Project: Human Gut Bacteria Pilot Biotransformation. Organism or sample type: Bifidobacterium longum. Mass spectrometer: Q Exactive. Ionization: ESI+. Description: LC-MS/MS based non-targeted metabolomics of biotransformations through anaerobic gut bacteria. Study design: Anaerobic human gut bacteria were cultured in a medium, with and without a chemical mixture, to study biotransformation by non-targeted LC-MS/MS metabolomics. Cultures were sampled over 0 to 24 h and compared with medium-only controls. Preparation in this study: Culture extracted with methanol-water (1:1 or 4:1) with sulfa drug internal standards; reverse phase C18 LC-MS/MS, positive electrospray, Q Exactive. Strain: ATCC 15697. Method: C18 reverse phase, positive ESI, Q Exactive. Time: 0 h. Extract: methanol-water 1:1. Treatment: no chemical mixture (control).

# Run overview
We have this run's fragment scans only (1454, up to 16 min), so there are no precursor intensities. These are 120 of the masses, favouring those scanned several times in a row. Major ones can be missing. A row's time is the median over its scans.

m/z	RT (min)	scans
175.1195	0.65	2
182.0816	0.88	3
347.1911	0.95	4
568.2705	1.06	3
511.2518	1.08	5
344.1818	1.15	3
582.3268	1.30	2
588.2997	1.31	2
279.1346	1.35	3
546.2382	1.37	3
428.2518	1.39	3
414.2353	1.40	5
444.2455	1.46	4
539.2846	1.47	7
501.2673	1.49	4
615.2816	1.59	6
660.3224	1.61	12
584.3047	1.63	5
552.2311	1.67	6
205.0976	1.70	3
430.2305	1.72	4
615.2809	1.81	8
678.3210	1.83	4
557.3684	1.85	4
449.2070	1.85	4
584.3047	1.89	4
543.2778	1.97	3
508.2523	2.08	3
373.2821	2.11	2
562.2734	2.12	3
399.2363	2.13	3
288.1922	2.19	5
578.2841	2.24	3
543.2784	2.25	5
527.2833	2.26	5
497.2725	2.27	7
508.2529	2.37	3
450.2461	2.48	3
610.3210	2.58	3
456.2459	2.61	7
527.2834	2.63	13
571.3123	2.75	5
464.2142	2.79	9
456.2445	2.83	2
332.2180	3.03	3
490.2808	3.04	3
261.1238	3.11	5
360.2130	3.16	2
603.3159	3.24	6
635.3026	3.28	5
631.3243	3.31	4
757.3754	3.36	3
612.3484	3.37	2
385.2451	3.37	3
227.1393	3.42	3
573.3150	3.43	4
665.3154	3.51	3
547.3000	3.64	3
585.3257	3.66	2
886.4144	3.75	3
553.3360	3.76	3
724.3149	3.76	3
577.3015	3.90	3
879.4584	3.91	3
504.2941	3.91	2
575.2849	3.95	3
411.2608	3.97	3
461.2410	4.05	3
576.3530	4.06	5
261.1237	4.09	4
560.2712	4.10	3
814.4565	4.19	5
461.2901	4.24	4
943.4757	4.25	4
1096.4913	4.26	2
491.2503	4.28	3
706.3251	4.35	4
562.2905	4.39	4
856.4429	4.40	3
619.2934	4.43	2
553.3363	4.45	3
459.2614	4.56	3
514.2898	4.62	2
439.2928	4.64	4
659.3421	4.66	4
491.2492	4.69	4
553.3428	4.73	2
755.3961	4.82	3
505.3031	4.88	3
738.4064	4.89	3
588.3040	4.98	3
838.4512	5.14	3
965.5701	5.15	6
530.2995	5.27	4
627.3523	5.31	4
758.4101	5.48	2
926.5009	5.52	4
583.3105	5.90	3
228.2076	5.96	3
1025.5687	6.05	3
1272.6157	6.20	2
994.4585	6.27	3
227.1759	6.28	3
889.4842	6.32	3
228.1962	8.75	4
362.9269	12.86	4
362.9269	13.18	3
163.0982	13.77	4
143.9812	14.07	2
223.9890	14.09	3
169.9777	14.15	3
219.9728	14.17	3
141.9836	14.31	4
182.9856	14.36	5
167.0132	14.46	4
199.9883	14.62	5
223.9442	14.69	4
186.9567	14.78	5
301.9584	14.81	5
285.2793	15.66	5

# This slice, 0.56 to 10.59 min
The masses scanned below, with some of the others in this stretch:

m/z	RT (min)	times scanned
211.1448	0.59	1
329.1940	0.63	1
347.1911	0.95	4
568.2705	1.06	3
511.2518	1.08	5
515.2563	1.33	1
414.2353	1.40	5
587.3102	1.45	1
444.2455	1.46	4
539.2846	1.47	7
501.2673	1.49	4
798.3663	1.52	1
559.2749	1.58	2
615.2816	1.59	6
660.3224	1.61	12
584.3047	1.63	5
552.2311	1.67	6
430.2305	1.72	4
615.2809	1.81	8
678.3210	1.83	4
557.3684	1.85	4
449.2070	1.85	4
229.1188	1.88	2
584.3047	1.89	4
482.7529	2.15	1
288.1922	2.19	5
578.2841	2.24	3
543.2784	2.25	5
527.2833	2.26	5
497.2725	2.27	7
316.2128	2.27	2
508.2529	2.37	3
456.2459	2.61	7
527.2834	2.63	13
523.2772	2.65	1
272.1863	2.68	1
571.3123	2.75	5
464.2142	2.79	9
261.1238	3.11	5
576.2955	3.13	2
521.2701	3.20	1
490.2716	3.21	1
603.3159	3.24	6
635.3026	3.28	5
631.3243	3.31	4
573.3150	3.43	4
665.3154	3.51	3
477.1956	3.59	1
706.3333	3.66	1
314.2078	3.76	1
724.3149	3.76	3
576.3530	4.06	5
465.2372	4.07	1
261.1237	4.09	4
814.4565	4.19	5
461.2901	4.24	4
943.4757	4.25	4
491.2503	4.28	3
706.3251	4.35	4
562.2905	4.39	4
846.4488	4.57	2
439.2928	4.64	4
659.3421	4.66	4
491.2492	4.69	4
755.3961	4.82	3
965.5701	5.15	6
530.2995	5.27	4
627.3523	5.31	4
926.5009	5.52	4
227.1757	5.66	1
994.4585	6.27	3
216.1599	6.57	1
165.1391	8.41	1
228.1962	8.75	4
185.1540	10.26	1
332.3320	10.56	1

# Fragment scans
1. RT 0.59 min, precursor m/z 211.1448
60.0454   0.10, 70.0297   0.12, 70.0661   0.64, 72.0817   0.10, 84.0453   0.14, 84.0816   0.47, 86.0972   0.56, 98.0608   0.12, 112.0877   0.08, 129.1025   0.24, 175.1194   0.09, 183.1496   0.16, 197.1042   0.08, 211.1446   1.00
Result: Composition C11H19N2O2+; not identified further.
Ranked candidates for C11H18N2O2 [M+H]+: Cyclo(proline-leucine), CC(C)CC1NC(=O)C2CCCN2C1=O, p=0.20; not listed, p=0.80
Peak formulas, by exact mass: 211.1446 C11H19N2O2+ precursor; 183.1496 C10H19N2O+ loss of CO; 129.1025 C6H13N2O+ loss of C5H6O; 98.0608 C5H8NO+; 86.0972 C5H12N+; 84.0816 C5H10N+; 84.0453 C4H6NO+; 72.0817 C4H10N+; 70.0661 C4H8N+; 70.0297 C3H4NO+; 60.0454 C2H6NO+

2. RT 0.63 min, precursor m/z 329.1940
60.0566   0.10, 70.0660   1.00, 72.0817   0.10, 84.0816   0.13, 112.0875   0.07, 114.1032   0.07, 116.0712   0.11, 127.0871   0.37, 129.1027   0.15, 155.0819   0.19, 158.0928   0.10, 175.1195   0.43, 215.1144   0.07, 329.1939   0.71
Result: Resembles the [M+H]+ spectrum of a known compound (CCC(C)C(N)C(=O)N1CCCC1C(=O)NC(CCCN=C(N)N)C(=O)O, m/z 385.2558); the precursor differs by -C4H8. So [M+H]+ of C13H24N6O4. The scaffold is a hypothesis.
Peak formulas, by exact mass: 329.1939 C13H25N6O4+ precursor; 175.1195 C6H15N4O2+; 158.0928 C6H12N3O2+; 155.0819 C7H11N2O2+; 127.0871 C6H11N2O+; 116.0712 C5H10NO2+; 114.1032 C5H12N3+; 112.0875 C5H10N3+; 84.0816 C5H10N+; 72.0817 C4H10N+; 70.0660 C4H8N+

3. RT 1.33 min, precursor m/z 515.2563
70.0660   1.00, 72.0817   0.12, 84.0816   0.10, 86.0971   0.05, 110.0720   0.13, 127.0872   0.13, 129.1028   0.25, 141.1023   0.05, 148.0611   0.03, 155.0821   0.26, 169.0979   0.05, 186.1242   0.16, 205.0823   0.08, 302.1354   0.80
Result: By mass alone: 155.0821 C7H11N2O2+, 129.1028 C6H13N2O+, 127.0872 C6H11N2O+, 84.0816 C5H10N+, 72.0817 C4H10N+, 70.0660 C4H8N+. Commonly read as 70.0660 (proline immonium), though other structures fit. No confident formula. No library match.

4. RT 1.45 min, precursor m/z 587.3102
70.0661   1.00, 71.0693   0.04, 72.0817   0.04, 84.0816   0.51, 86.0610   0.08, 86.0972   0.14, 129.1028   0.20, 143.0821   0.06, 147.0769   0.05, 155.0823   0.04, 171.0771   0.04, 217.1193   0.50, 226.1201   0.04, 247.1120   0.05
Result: By mass alone: 147.0769 C5H11N2O3+, 143.0821 C6H11N2O2+, 129.1028 C6H13N2O+, 86.0972 C5H12N+, 86.0610 C4H8NO+, 84.0816 C5H10N+, 70.0661 C4H8N+. Commonly read as 84.0816 (lysine or pipecolate immonium), 70.0661 (proline immonium), though other structures fit. No confident formula. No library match.

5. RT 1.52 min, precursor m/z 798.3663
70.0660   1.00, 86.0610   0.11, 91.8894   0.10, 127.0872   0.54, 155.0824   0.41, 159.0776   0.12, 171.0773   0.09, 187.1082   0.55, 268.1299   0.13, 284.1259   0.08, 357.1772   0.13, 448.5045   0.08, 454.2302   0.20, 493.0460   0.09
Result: Tentative composition C33H52N9O14+.
Peak formulas, by exact mass: 268.1299 C12H18N3O4+; 187.1082 C8H15N2O3+; 171.0773 C7H11N2O3+; 159.0776 C6H11N2O3+; 155.0824 C7H11N2O2+; 127.0872 C6H11N2O+; 86.0610 C4H8NO+; 70.0660 C4H8N+

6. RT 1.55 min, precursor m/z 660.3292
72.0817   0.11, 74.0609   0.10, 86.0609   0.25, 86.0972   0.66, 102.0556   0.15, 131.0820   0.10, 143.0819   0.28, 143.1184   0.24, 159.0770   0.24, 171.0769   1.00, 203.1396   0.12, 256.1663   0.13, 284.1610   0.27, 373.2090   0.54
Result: By mass alone: 171.0769 C7H11N2O3+, 159.0770 C6H11N2O3+, 143.1184 C7H15N2O+, 143.0819 C6H11N2O2+, 131.0820 C5H11N2O2+, 102.0556 C4H8NO2+, 86.0972 C5H12N+, 86.0609 C4H8NO+, 74.0609 C3H8NO+, 72.0817 C4H10N+. Commonly read as 86.0972 (leucine or isoleucine immonium), though other structures fit. No confident formula. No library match.

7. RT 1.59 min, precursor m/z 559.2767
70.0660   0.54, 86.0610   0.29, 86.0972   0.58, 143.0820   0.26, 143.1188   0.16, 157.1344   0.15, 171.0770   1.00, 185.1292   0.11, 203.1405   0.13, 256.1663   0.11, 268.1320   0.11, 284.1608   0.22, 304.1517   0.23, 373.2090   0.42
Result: Likely formula C23H38N6O10 ([M+H]+, ion C23H39N6O10+). Likely class: Carboxylic acids and derivatives.
Peak formulas, by exact mass: 304.1517 C12H22N3O6+; 284.1608 C13H22N3O4+; 256.1663 C12H22N3O3+; 203.1405 C9H19N2O3+; 185.1292 C9H17N2O2+; 171.0770 C7H11N2O3+; 157.1344 C8H17N2O+; 143.1188 C7H15N2O+; 143.0820 C6H11N2O2+; 86.0972 C5H12N+; 86.0610 C4H8NO+; 70.0660 C4H8N+

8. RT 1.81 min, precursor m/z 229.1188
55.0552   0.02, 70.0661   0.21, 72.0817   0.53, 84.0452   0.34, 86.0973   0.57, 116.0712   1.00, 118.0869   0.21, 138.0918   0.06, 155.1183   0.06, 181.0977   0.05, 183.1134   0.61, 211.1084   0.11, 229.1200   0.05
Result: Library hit: Pyroglutamylvaline; C10H16N2O4; [M+H]+; CC(C)C(NC(=O)C1CCC(=O)N1)C(=O)O. Isomers are not excluded. Class: Carboxylic acids and derivatives.
Peak formulas, by exact mass: 229.1200 C10H17N2O4+ precursor; 211.1084 C10H15N2O3+ loss of H2O; 183.1134 C9H15N2O2+ loss of CH2O2; 155.1183 C8H15N2O+ loss of C2H2O3; 138.0918 C8H12NO+ loss of C2H5NO3; 118.0869 C5H12NO2+; 116.0712 C5H10NO2+; 86.0973 C5H12N+; 84.0452 C4H6NO+ (*C1CCC(=O)N1); 72.0817 C4H10N+ valine immonium; 70.0661 C4H8N+ pyrrolinium (proline/pyrrolidine immonium); 55.0552 C4H7+

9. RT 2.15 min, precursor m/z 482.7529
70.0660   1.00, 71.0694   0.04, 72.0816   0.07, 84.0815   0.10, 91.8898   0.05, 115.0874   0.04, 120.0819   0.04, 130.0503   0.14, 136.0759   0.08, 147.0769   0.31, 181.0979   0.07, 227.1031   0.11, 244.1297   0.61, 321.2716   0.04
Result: By mass alone: 147.0769 C5H11N2O3+, 130.0503 C5H8NO3+, 84.0815 C5H10N+, 72.0816 C4H10N+, 70.0660 C4H8N+. Commonly read as 70.0660 (proline immonium), though other structures fit. No confident formula. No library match.

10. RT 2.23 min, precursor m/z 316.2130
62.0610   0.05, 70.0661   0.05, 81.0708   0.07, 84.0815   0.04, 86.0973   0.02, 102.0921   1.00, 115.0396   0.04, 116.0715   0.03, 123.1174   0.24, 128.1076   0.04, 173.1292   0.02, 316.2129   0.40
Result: Likely formula C16H29NO5 ([M+H]+, ion C16H30NO5+).
Ranked candidates for C16H29NO5 [M+H]+: COC(=O)CCC(=O)OCCN1C(C)(C)CC(O)CC1(C)C, p=0.10; CC1(C)CC(OC(=O)CCCC(=O)O)CC(C)(C)N1CCO (in silico), p=0.04; COC(=O)CCC(=O)OC1CC(C)(C)N(CCO)C(C)(C)C1 (in silico), p=0.04; not listed, p=0.82
Peak formulas, by exact mass: 316.2129 C16H30NO5+ precursor; 123.1174 C9H15+; 115.0396 C5H7O3+; 102.0921 C5H12NO+; 81.0708 C6H9+; 70.0661 C4H8N+; 62.0610 C2H8NO+

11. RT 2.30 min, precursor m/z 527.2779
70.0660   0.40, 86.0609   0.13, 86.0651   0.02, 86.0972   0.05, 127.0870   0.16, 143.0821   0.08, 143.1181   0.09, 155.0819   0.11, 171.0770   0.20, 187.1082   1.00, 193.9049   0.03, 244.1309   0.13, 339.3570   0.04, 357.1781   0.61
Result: By mass alone: 171.0770 C7H11N2O3+, 143.0821 C6H11N2O2+, 127.0870 C6H11N2O+, 86.0609 C4H8NO+, 70.0660 C4H8N+. Commonly read as 70.0660 (proline immonium), though other structures fit. No confident formula. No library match.

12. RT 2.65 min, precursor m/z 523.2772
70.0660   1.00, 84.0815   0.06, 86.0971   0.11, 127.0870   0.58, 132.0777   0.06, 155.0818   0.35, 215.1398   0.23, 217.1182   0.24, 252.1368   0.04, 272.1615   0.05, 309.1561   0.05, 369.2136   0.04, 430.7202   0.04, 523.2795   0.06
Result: By mass alone: 127.0870 C6H11N2O+, 86.0971 C5H12N+, 84.0815 C5H10N+, 70.0660 C4H8N+. Commonly read as 70.0660 (proline immonium), though other structures fit. Tentative formulas, best first: C25H39N4O8+ 0.12. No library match.

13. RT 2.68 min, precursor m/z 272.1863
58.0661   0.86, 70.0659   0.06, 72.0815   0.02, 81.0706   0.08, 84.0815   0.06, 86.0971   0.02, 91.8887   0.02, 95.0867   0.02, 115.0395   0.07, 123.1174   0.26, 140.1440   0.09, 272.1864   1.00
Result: Likely formula C14H25NO4 ([M+H]+, ion C14H26NO4+). Likely class: Fatty Acyls.
Ranked candidates for C14H25NO4 [M+H]+: COC(=O)CCC(=O)OC1CC(C)(C)NC(C)(C)C1, p=0.25; CC1(C)CC(OC(=O)CCCC(=O)O)CC(C)(C)N1, p=0.23; CC(CC(=O)OC1CC(C)(C)NC(C)(C)C1)C(=O)O, p=0.04; not listed, p=0.48
Peak formulas, by exact mass: 272.1864 C14H26NO4+ precursor; 140.1440 C9H18N+; 123.1174 C9H15+; 115.0395 C5H7O3+; 84.0815 C5H10N+; 81.0706 C6H9+; 70.0659 C4H8N+; 58.0661 C3H8N+

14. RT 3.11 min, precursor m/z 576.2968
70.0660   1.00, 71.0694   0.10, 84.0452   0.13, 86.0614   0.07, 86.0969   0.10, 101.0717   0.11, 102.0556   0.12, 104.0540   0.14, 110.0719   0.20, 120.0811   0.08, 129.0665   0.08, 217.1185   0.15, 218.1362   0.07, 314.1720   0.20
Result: By mass alone: 129.0665 C5H9N2O2+, 120.0811 C8H10N+, 110.0719 C5H8N3+, 102.0556 C4H8NO2+, 101.0717 C4H9N2O+, 86.0969 C5H12N+, 84.0452 C4H6NO+, 70.0660 C4H8N+. Commonly read as 110.0719 (histidine immonium), 70.0660 (proline immonium), though other structures fit. Tentative formulas, best first: C26H46N3O9S+ 0.18. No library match.

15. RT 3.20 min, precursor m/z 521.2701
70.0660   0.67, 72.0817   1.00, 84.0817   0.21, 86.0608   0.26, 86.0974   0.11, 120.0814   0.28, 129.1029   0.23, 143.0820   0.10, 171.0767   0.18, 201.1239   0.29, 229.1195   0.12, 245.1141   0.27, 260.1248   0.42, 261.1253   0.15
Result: By mass alone: 171.0767 C7H11N2O3+, 143.0820 C6H11N2O2+, 129.1029 C6H13N2O+, 120.0814 C8H10N+, 86.0974 C5H12N+, 86.0608 C4H8NO+, 84.0817 C5H10N+, 72.0817 C4H10N+, 70.0660 C4H8N+. Commonly read as 120.0814 (phenylalanine immonium), 84.0817 (lysine or pipecolate immonium), 70.0660 (proline immonium), though other structures fit. No confident formula. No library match.

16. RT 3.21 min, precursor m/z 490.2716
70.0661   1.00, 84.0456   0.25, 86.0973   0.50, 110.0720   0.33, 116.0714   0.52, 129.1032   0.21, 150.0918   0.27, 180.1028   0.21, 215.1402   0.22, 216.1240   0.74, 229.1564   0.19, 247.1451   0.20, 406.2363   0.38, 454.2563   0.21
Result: By mass alone: 129.1032 C6H13N2O+, 116.0714 C5H10NO2+, 86.0973 C5H12N+, 70.0661 C4H8N+. Commonly read as 86.0973 (leucine or isoleucine immonium), 70.0661 (proline immonium), though other structures fit. Tentative formulas, best first: C29H36N3O4+ 0.24. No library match.

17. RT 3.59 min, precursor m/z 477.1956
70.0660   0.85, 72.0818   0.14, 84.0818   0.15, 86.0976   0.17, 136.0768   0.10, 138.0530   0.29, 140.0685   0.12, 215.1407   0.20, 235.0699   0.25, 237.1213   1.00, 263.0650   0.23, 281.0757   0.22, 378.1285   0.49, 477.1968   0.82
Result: Likely formula C20H30N4O8 ([M+Na]+, ion C20H30N4NaO8+).
Ranked candidates for C20H30N4O8 [M+Na]+: CC(C)C(NC(=O)C1CCCN1C(=O)C(CCC(=O)O)NC(=O)C1CCC(=O)N1)C(=O)O (in silico), p=0.19; not listed, p=0.81
Peak formulas, by exact mass: 477.1968 C20H30N4NaO8+ precursor; 378.1285 C15H21N3NaO7+ loss of C5H9NO; 281.0757 C10H14N2NaO6+; 263.0650 C10H12N2NaO5+; 235.0699 C9H12N2NaO4+; 140.0685 C5H11NNaO2+; 138.0530 C5H9NNaO2+; 136.0768 C8H10NO+; 86.0976 C5H12N+; 84.0818 C5H10N+; 72.0818 C4H10N+; 70.0660 C4H8N+

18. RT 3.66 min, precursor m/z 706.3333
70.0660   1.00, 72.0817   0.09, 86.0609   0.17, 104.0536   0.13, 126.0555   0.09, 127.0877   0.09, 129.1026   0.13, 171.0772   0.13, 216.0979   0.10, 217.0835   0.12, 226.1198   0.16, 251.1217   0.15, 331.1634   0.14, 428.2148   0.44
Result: By mass alone: 171.0772 C7H11N2O3+, 127.0877 C6H11N2O+, 126.0555 C6H8NO2+, 86.0609 C4H8NO+, 72.0817 C4H10N+, 70.0660 C4H8N+. Commonly read as 70.0660 (proline immonium), though other structures fit. No confident formula. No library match.

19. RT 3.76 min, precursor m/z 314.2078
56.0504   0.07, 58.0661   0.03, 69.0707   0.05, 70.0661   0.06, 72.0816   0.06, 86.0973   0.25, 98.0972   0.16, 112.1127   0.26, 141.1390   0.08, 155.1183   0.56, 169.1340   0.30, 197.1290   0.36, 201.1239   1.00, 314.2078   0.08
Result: Likely formula C15H27N3O4 ([M+H]+, ion C15H28N3O4+). Likely class: Carboxylic acids and derivatives.
Peak formulas, by exact mass: 314.2078 C15H28N3O4+ precursor; 201.1239 C9H17N2O3+; 197.1290 C10H17N2O2+; 169.1340 C9H17N2O+; 155.1183 C8H15N2O+; 141.1390 C8H17N2+; 112.1127 C7H14N+; 98.0972 C6H12N+; 86.0973 C5H12N+; 72.0816 C4H10N+; 70.0661 C4H8N+; 69.0707 C5H9+; 56.0504 C3H6N+

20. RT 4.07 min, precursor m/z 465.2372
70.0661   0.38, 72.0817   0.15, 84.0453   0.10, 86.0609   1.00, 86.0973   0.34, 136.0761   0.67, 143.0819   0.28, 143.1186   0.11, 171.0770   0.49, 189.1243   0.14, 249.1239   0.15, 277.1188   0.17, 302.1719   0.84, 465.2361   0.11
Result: Likely formula C22H32N4O7 ([M+H]+, ion C22H33N4O7+). Likely class: Carboxylic acids and derivatives.
Peak formulas, by exact mass: 465.2361 C22H33N4O7+ precursor; 302.1719 C13H24N3O5+; 277.1188 C14H17N2O4+; 249.1239 C13H17N2O3+; 189.1243 C8H17N2O3+; 171.0770 C7H11N2O3+; 143.1186 C7H15N2O+; 143.0819 C6H11N2O2+; 136.0761 C8H10NO+; 86.0973 C5H12N+; 86.0609 C4H8NO+; 84.0453 C4H6NO+; 72.0817 C4H10N+; 70.0661 C4H8N+

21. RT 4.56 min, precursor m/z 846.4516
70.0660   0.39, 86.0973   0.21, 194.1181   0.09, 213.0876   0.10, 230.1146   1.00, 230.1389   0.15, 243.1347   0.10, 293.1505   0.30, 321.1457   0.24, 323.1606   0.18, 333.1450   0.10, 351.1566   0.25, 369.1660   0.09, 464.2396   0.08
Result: By mass alone: 86.0973 C5H12N+, 70.0660 C4H8N+. Commonly read as 86.0973 (leucine or isoleucine immonium), 70.0660 (proline immonium), though other structures fit. No confident formula. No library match.

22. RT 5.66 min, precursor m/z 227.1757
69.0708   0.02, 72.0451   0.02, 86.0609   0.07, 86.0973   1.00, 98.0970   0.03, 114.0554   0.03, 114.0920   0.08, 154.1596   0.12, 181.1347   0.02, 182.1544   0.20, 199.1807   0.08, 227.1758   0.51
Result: Tentatively Cyclo(L-leucyl-leucyl), CC(C)CC1NC(=O)C(CC(C)C)NC1=O or a related isomer (C12H22N2O2, [M+H]+). Likely class: Carboxylic acids and derivatives.
Peak formulas, by exact mass: 227.1758 C12H23N2O2+ precursor; 199.1807 C11H23N2O+ loss of CO; 182.1544 C11H20NO+ loss of CH3NO; 154.1596 C10H20N+ loss of C2H3NO2; 114.0920 C6H12NO+; 86.0973 C5H12N+; 86.0609 C4H8NO+

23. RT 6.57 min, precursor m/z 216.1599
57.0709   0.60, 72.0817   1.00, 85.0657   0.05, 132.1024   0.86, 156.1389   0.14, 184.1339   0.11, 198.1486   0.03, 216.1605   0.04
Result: Likely formula C11H21NO3 ([M+H]+, ion C11H22NO3+). Likely class: Carboxylic acids and derivatives.
Peak formulas, by exact mass: 216.1605 C11H22NO3+ precursor; 184.1339 C10H18NO2+ loss of CH4O; 156.1389 C9H18NO+ loss of C2H4O2; 132.1024 C6H14NO2+ loss of C5H8O; 85.0657 C5H9O+; 72.0817 C4H10N+; 57.0709 C4H9+

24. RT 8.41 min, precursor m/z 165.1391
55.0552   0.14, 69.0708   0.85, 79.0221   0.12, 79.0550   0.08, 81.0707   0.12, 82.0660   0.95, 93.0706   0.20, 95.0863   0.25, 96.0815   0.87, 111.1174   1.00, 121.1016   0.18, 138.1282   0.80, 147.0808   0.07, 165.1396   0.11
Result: Likely formula C10H16N2 ([M+H]+, ion C10H17N2+).
Ranked candidates for C10H16N2 [M+H]+: 2,5-diisocyano-2,5-dimethylhexane, [C-]#[N+]C(C)(C)CCC(C)(C)[N+]#[C-], p=0.27; 2,5-diisocyano-2,4-dimethylhexane, [C-]#[N+]C(C)C(C)CC(C)(C)[N+]#[C-], p=0.04; 2,2,5,5-tetramethylhexanedinitrile, CC(C)(C#N)CCC(C)(C)C#N, p=0.03; not listed, p=0.66
Peak formulas, by exact mass: 165.1396 C10H17N2+ precursor; 138.1282 C9H16N+ loss of HCN; 121.1016 C9H13+ loss of CH4N2; 111.1174 C8H15+ loss of C2H2N2; 96.0815 C6H10N+ loss of C4H7N; 95.0863 C7H11+ loss of C3H6N2; 93.0706 C7H9+ loss of C3H8N2; 82.0660 C5H8N+ loss of C5H9N; 81.0707 C6H9+ loss of C4H8N2; 79.0550 C6H7+ loss of C4H10N2; 69.0708 C5H9+ loss of C5H8N2; 55.0552 C4H7+

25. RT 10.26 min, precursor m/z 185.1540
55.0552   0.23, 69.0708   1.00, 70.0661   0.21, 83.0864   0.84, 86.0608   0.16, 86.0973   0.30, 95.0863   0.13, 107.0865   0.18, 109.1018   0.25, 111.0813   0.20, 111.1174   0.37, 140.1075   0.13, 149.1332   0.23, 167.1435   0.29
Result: Precursor loses H2O to 167.1435, 2 H2O to 149.1332. By mass alone: 140.1075 C8H14NO+, 111.1174 C8H15+, 111.0813 C7H11O+, 109.1018 C8H13+, 95.0863 C7H11+, 83.0864 C6H11+, 69.0708 C5H9+, 55.0552 C4H7+. No confident formula. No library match.

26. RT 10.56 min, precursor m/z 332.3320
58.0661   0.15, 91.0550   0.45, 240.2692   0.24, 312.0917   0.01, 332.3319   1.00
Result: Composition C23H42N+; not identified further. Likely class: Benzene and substituted derivatives.
Peak formulas, by exact mass: 332.3319 C23H42N+ precursor; 240.2692 C16H34N+ loss of C7H8; 91.0550 C7H7+; 58.0661 C3H8N+

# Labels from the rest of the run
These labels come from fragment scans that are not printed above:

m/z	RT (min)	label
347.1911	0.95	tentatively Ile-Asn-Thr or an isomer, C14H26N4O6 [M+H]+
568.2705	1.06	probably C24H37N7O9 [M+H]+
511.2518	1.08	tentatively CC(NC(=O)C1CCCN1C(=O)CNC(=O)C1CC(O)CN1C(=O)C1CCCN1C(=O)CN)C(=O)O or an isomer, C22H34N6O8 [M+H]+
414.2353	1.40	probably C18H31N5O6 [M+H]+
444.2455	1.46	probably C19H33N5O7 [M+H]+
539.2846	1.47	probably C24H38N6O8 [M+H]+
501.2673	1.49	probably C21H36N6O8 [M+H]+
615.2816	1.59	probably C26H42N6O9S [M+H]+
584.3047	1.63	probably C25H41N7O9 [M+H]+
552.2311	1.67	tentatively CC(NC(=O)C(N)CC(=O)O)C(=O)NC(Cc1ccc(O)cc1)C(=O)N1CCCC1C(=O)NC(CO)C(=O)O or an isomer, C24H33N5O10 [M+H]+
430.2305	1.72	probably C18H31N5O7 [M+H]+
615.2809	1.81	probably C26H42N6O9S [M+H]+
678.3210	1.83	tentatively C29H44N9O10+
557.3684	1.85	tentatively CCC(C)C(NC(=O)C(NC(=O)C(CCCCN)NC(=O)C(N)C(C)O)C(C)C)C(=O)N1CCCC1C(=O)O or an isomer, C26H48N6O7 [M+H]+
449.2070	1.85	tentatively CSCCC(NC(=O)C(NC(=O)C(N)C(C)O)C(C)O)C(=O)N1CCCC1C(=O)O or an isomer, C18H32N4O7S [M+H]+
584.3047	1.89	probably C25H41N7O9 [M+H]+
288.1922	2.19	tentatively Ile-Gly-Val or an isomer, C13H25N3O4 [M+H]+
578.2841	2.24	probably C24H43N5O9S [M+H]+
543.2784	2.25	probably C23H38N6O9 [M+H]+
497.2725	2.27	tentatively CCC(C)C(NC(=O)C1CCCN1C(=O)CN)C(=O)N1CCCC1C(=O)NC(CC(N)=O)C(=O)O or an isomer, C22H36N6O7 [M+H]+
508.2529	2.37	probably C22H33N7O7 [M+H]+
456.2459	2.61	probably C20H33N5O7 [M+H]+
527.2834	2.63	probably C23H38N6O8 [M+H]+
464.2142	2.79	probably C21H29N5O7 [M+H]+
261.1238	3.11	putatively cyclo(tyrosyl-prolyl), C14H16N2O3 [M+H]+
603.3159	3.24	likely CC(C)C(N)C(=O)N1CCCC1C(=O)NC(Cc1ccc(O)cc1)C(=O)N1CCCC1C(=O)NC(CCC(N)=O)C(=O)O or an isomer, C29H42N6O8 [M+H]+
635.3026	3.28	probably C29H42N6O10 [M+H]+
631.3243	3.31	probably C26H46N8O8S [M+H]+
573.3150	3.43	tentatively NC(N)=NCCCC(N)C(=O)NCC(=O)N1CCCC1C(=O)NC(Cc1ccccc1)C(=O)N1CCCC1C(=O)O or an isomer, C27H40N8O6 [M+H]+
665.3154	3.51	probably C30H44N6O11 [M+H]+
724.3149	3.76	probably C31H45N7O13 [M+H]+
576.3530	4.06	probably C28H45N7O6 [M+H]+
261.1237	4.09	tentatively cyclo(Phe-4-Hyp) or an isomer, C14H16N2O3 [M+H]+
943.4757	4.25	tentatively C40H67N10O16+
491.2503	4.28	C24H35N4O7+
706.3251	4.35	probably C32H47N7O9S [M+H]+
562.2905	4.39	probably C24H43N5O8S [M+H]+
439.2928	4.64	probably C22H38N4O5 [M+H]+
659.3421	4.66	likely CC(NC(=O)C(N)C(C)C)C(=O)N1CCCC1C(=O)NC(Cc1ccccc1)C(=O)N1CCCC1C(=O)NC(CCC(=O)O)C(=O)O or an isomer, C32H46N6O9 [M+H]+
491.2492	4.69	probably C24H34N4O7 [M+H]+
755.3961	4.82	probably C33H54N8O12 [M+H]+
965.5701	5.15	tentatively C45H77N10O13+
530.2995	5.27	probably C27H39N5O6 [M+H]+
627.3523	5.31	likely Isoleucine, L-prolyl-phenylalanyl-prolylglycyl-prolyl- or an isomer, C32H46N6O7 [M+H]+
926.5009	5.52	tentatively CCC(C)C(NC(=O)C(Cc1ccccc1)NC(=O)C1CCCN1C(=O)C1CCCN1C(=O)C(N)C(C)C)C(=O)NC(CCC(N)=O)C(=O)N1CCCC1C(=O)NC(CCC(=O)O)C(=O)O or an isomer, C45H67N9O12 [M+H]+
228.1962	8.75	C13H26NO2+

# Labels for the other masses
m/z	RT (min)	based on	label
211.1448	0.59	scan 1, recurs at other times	C11H19N2O2+ (perhaps background, or a peak's tail)
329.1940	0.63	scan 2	probably C13H24N6O4 [M+H]+
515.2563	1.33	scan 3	not assigned
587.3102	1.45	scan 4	not assigned
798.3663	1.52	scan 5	tentatively C33H52N9O14+
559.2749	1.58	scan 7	probably C23H38N6O10 [M+H]+
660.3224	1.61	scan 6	not assigned
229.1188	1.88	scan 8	putatively Pyroglutamylvaline, C10H16N2O4 [M+H]+
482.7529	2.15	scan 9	not assigned
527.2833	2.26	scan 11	not assigned
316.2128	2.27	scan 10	probably C16H29NO5 [M+H]+
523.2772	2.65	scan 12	not assigned
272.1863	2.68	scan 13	probably C14H25NO4 [M+H]+
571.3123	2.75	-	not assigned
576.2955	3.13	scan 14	not assigned
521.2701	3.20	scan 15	not assigned
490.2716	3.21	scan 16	not assigned
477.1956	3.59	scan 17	probably C20H30N4O8 [M+Na]+
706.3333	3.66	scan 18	not assigned
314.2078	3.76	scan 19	probably C15H27N3O4 [M+H]+
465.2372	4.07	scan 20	probably C22H32N4O7 [M+H]+
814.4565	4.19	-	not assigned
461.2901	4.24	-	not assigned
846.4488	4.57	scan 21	not assigned
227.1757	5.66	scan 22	tentatively Cyclo(L-leucyl-leucyl) or an isomer, C12H22N2O2 [M+H]+
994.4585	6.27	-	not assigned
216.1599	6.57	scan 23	probably C11H21NO3 [M+H]+
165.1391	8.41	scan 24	probably C10H16N2 [M+H]+
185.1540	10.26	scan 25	not assigned
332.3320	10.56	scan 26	C23H42N+